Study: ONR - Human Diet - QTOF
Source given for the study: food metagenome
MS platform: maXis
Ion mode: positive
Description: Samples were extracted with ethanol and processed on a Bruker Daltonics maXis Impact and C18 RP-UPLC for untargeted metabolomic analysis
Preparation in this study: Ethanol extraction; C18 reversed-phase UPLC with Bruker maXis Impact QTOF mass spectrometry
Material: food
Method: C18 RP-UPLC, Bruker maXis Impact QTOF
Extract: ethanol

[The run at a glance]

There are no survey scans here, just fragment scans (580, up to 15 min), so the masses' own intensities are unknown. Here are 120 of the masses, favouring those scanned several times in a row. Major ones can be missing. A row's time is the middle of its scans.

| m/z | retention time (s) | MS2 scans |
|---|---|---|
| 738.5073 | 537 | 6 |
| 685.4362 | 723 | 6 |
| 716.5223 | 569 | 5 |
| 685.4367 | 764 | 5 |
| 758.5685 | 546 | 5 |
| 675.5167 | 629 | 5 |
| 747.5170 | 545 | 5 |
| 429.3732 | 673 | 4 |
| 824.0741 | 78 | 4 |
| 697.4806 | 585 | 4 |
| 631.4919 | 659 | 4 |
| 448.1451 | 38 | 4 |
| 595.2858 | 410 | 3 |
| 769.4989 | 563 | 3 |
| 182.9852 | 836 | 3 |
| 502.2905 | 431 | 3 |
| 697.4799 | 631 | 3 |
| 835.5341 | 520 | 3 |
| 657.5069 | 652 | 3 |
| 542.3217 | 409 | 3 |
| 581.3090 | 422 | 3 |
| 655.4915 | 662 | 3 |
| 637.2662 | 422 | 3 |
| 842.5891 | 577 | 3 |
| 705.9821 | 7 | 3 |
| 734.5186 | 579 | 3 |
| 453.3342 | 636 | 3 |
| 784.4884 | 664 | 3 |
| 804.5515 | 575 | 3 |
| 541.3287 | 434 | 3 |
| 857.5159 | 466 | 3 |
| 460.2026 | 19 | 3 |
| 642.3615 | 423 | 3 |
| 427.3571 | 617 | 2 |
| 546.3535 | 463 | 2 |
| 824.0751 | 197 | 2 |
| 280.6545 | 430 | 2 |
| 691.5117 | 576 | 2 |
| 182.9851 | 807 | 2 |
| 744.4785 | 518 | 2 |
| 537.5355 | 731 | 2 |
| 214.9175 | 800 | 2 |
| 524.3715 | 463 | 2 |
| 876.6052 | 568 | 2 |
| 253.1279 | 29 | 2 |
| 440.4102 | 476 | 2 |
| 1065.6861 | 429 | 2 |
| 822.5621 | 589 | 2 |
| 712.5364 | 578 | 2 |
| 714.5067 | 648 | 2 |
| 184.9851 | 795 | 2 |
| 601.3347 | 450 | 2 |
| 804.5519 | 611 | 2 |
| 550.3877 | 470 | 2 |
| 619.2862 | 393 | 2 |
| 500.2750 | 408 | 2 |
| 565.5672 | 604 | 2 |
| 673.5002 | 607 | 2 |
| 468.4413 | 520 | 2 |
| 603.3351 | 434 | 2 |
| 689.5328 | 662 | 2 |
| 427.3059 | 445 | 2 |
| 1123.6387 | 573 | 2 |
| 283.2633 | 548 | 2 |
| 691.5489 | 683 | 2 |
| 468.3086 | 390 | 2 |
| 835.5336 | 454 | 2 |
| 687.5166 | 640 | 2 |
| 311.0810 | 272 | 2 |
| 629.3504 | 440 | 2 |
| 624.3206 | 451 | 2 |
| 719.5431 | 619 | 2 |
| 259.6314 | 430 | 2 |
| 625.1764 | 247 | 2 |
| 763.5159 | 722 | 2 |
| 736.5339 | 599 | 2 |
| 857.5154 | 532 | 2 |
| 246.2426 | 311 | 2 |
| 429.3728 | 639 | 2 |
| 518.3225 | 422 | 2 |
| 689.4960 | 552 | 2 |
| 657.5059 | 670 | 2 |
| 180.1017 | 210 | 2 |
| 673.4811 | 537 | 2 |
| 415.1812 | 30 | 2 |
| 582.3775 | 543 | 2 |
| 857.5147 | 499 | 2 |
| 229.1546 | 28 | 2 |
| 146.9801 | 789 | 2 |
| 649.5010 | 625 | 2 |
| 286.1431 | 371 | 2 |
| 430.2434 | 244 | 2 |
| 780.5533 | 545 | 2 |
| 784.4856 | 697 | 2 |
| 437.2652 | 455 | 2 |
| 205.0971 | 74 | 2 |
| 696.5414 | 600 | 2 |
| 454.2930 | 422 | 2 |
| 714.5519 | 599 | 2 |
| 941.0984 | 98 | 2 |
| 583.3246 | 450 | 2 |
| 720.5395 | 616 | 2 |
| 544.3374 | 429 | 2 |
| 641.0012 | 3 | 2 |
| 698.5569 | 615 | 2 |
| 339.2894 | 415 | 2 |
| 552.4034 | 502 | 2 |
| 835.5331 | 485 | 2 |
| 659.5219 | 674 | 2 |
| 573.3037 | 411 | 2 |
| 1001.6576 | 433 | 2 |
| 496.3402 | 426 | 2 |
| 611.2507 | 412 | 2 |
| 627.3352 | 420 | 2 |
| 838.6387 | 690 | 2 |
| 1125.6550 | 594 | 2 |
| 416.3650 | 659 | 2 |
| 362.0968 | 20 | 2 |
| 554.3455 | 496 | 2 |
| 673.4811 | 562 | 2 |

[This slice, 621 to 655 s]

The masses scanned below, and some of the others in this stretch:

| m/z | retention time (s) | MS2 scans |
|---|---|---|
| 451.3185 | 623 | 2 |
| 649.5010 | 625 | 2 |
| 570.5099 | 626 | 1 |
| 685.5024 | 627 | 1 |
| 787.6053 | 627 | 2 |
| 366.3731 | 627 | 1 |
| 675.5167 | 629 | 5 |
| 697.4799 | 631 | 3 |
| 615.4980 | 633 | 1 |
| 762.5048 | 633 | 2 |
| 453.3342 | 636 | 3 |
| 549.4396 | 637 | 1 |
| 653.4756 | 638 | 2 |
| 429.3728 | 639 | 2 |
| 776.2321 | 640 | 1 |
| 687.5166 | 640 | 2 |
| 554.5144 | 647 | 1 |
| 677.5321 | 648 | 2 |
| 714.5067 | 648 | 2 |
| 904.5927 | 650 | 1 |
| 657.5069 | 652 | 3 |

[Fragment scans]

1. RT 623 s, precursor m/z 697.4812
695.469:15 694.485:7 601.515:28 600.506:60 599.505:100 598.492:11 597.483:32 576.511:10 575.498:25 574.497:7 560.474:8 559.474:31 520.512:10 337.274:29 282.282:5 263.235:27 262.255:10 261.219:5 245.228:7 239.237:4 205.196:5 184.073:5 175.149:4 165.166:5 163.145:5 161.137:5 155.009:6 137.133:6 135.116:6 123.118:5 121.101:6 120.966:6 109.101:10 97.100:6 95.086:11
Likely formula C39H69O8P ([M+H]+, ion C39H70O8P+).

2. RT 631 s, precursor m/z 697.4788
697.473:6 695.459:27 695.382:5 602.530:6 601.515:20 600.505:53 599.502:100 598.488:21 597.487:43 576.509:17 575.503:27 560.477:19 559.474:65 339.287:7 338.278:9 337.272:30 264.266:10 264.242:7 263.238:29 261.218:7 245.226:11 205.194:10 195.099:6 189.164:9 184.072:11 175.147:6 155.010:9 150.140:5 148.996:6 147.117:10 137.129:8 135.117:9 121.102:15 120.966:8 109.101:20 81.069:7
A weak lead: PA 36:4, C39H69O8P, [M+H]+. Estimated probability 0.61.
Peaks: 697.473 C39H70O8P+ (precursor) | 599.502 C39H67O4+ (loss of H3PO4) | 597.487 C39H65O4+ | 576.509 C37H68O4+• | 575.503 C37H67O4+ | 337.272 C21H37O3+ | 263.238 C18H31O+ | 245.226 C18H29+ | 189.164 C14H21+ | 155.010 C3H8O5P+ | 147.117 C11H15+ | 135.117 C10H15+ | 121.102 C9H13+ | 109.101 C8H13+ | 81.069 C6H9+

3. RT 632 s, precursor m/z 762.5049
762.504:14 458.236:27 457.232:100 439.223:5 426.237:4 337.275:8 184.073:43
Likely formula C41H74NO8P ([M+Na]+, ion C41H74NNaO8P+). Estimated probability 0.93. Class: Glycerophospholipids.
Peaks: 762.504 C41H74NNaO8P+ (precursor) | 457.232 C21H39NaO7P+ | 426.237 C20H38NNaO5P+

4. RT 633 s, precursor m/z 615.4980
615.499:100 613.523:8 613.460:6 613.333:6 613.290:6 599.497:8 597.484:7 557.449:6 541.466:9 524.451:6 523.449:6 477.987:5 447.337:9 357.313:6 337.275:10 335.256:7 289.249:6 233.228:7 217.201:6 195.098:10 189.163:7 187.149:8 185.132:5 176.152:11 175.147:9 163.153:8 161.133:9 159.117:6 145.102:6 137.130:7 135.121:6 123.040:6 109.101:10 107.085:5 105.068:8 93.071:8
Ion formula C39H67O5+; adduct and structure open.

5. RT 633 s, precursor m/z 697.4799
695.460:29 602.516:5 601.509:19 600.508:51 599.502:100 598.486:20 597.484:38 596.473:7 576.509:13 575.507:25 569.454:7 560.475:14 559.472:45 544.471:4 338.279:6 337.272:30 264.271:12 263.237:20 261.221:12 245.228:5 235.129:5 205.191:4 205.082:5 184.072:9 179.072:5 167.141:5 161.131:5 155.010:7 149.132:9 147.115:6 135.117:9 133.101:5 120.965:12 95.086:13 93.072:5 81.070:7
Ion formula C39H70O8P+; adduct and structure open. This scan alone may not settle the call.

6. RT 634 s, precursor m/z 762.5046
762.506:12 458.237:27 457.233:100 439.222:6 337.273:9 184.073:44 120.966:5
[M+Na]+ of C41H74NO8P; a weak lead is LNAPE 18:2/N-18:2, CCCCCC=CCC=CCCCCCCCC(=O)NCCOP(=O)(O)OCC(O)COC(=O)CCCCCCCC=CCC=CCCCCC or something close to it. Estimated probability 0.67.
Peaks: 762.506 C41H74NNaO8P+ (precursor) | 439.222 C21H37NaO6P+ | 337.273 C21H37O3+

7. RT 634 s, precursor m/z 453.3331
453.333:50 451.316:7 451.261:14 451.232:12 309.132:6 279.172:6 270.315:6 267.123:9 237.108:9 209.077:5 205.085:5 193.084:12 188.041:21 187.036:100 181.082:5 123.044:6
Ion formula probably C28H46NaO3+. This ion alone may not settle the call. Estimated probability 0.62.
Peaks: 453.333 C28H46NaO3+ (precursor) | 279.172 C18H24NaO+ | 205.085 C12H13O3+ | 193.084 C9H14NaO3+ | 187.036 C9H8NaO3+ | 123.044 C7H7O2+

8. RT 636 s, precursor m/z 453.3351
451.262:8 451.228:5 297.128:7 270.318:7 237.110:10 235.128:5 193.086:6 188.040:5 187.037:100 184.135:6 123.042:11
Ion formula probably C28H46NaO3+. This ion alone may not settle the call. Estimated probability 0.64.
Peaks: 193.086 C11H13O3+ | 187.037 C9H8NaO3+ | 123.042 C5H8NaO2+

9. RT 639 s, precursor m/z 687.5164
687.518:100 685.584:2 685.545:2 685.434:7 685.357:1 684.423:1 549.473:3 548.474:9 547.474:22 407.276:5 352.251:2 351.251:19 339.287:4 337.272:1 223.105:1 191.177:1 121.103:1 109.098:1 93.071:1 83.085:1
Ion formula probably C40H72NaO7+. This ion alone may not settle the call.

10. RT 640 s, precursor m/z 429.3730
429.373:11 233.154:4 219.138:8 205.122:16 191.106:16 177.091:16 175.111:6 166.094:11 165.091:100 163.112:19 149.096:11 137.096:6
Likely formula C29H48O2 ([M+H]+, ion C29H49O2+). Estimated probability 0.73. Class: Prenol lipids.
Peaks: 429.373 C29H49O2+ (precursor) | 233.154 C15H21O2+ | 219.138 C14H19O2+ | 205.122 C13H17O2+ | 191.106 C12H15O2+ | 177.091 C11H13O2+ | 175.111 C12H15O+ | 165.091 C10H13O2+ | 163.112 C11H15O+ | 149.096 C10H13O+ | 137.096 C9H13O+

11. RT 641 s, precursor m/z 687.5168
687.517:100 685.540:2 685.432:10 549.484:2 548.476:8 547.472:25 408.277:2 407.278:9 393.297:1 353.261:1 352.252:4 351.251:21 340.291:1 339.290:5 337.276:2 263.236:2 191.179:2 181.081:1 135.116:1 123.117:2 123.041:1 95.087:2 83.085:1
Ion formula probably C40H72NaO7+. This ion alone may not settle the call. Estimated probability 0.52.
Peaks: 687.517 C40H72NaO7+ (precursor) | 549.484 C33H66NaO4+ | 547.472 C35H63O4+ | 407.278 C24H39O5+ | 393.297 C22H42NaO4+ | 351.251 C19H36NaO4+ | 339.290 C21H39O3+ | 263.236 C18H31O+ | 191.179 C14H23+ | 135.116 C10H15+ | 123.117 C9H15+ | 123.041 C5H8NaO2+ | 83.085 C6H11+

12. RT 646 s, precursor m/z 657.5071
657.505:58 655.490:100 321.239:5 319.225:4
Ion formula C39H70NaO6+; adduct and structure open.

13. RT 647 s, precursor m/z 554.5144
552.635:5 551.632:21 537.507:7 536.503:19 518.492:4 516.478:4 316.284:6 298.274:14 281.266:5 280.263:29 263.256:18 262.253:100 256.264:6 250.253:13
Ion formula C34H68NO4+; adduct and structure open. Estimated probability 1.00.
Peaks: 536.503 C34H66NO3+ (loss of H2O) | 518.492 C34H64NO2+ (loss of 2 H2O) | 316.284 C18H38NO3+ | 298.274 C18H36NO2+ | 280.263 C18H34NO+ | 262.253 C18H32N+ | 256.264 C16H34NO+ | 250.253 C17H32N+

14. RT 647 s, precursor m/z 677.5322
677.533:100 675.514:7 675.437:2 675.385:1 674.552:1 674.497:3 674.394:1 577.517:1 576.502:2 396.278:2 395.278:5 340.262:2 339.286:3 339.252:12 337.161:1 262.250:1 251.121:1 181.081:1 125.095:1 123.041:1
Ion formula probably C39H74NaO7+.
Peaks: 677.533 C39H74NaO7+ (precursor) | 395.278 C23H39O5+ | 339.286 C19H40NaO3+ | 339.252 C20H35O4+ | 337.161 C16H26NaO6+ | 125.095 C8H13O+ | 123.041 C5H8NaO2+

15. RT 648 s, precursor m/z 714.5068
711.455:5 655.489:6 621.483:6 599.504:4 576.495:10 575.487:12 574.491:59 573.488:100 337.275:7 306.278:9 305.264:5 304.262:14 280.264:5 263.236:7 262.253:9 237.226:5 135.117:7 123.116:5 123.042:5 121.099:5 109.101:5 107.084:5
Lipid: PE 34:3 (C39H72NO8P, [M+H]+). Only the total of carbons and double bonds is known.
Peaks: 621.483 C34H70O7P+ (loss of C5H3NO) | 573.488 C37H65O4+ | 280.264 C18H34NO+ | 263.236 C18H31O+ | 262.253 C18H32N+ | 135.117 C10H15+ | 123.116 C9H15+ | 109.101 C8H13+

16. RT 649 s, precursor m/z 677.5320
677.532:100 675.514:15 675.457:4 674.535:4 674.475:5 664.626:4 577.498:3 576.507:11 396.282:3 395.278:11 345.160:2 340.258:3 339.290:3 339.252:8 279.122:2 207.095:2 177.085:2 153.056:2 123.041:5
Ion formula probably C39H74NaO7+.

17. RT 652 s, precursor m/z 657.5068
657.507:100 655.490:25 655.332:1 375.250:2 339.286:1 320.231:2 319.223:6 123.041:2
Ion formula C39H70NaO6+; adduct and structure open.

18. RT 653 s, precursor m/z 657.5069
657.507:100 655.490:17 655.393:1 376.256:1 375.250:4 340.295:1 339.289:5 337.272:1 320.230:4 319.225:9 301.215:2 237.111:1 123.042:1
Ion formula C39H70NaO6+; adduct and structure open.

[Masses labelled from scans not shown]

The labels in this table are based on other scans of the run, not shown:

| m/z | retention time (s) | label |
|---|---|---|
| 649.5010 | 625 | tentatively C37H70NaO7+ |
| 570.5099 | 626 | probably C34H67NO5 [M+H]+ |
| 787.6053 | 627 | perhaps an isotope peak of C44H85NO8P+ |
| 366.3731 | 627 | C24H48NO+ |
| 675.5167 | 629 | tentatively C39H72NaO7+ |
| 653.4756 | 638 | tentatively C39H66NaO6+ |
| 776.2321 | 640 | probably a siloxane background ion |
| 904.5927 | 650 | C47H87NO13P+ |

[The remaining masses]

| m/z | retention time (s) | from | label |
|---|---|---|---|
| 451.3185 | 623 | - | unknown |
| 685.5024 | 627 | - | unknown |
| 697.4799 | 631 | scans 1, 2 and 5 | tentatively PA 36:4, C39H69O8P [M+H]+ |
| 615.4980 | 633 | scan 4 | probably C39H67O5+ |
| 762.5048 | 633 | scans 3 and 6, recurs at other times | tentatively LNAPE 18:2/N-18:2 or an isomer, C41H74NO8P [M+Na]+ (perhaps background, or a peak's tail) |
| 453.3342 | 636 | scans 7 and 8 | tentatively C28H46NaO3+ |
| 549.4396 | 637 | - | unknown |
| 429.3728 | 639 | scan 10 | probably C29H48O2 [M+H]+ |
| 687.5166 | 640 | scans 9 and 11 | tentatively C40H72NaO7+ |
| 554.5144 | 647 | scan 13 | C34H68NO4+ |
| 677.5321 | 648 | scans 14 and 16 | tentatively C39H74NaO7+ |
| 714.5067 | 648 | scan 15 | PE 34:3, C39H72NO8P [M+H]+ |
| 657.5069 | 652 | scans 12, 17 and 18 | probably C39H70NaO6+ |